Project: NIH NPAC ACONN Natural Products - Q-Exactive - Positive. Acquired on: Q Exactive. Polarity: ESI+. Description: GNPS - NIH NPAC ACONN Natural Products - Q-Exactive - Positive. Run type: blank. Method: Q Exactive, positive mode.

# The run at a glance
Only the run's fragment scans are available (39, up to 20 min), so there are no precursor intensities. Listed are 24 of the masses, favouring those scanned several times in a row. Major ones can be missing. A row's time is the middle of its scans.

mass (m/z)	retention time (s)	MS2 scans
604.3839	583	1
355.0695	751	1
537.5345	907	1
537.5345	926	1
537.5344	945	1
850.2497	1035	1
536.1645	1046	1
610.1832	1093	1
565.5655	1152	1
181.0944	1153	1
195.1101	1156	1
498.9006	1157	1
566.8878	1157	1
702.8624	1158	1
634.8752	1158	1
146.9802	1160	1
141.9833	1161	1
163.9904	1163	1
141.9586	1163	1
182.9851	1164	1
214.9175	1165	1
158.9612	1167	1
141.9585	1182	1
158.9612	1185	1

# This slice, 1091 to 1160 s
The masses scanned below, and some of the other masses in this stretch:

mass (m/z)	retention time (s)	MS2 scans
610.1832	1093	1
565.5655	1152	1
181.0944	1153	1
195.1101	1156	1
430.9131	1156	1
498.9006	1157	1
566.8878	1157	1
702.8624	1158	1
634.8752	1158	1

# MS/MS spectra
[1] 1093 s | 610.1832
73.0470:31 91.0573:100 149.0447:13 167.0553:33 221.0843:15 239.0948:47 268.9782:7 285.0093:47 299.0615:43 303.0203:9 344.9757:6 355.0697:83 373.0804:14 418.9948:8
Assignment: Reads as siloxane background ion.

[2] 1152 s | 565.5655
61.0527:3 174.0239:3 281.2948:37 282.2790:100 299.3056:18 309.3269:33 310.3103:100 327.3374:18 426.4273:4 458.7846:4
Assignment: [M+H]+ of C36H72N2O2; probably N-[2-(hexadecanoylamino)ethyl]octadecanamide, CCCCCCCCCCCCCCCCCC(=O)NCCNC(=O)CCCCCCCCCCCCCCC or a near isomer.
Peak formulas, by exact mass:
  327.3374 = C20H43N2O+
  310.3103 = C20H40NO+
  309.3269 = C20H41N2+
  299.3056 = C18H39N2O+
  282.2790 = C18H36NO+
  281.2948 = C18H37N2+

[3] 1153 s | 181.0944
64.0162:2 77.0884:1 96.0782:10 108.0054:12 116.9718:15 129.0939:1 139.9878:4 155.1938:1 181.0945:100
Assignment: Ion C7H14N2NaO2+, likely [M+Na]+ of C7H14N2O2; structure open.
Peak formulas, by exact mass:
  181.0945 = C7H14N2NaO2+ (precursor)
  108.0054 = C3H3NNaO2+ (C4H11N lost)
  96.0782 = C4H11NNa+ (C3H3NO2 lost)
  64.0162 = C2H3NNa+ (C5H11NO2 lost)
Possible structures for C7H14N2O2 [M+Na]+ (probability):
  N-(diethylcarbamoyl)acetamide, CCN(CC)C(=O)NC(C)=O: 30%
  something else: 70%

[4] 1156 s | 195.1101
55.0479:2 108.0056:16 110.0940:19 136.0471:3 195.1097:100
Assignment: Ion C8H16N2NaO2+, likely [M+Na]+ of C8H16N2O2; structure open.
Peak formulas, by exact mass:
  195.1097 = C8H16N2NaO2+ (precursor)
  110.0940 = C5H13NNa+ (C3H3NO2 lost)
  108.0056 = C3H3NNaO2+ (C5H13N lost)

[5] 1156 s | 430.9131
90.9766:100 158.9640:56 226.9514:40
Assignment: Reads as salt cluster ion.

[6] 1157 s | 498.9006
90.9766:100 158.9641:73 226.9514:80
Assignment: Reads as salt cluster ion.

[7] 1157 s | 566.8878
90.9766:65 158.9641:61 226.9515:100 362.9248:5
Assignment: Reads as salt cluster ion.

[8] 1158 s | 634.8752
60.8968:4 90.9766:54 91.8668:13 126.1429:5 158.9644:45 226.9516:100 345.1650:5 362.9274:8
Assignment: Reads as salt cluster ion.

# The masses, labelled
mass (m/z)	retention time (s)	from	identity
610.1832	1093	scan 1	probably a siloxane background ion
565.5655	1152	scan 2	likely N-[2-(hexadecanoylamino)ethyl]octadecanamide or an isomer, C36H72N2O2 [M+H]+, usually a lab contaminant
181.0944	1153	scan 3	probably C7H14N2O2 [M+Na]+
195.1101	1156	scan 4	probably C8H16N2O2 [M+Na]+
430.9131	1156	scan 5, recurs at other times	probably a salt cluster ion (perhaps background, or a peak's tail)
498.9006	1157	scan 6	probably a salt cluster ion
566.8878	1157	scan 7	probably a salt cluster ion
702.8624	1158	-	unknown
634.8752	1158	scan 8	probably a salt cluster ion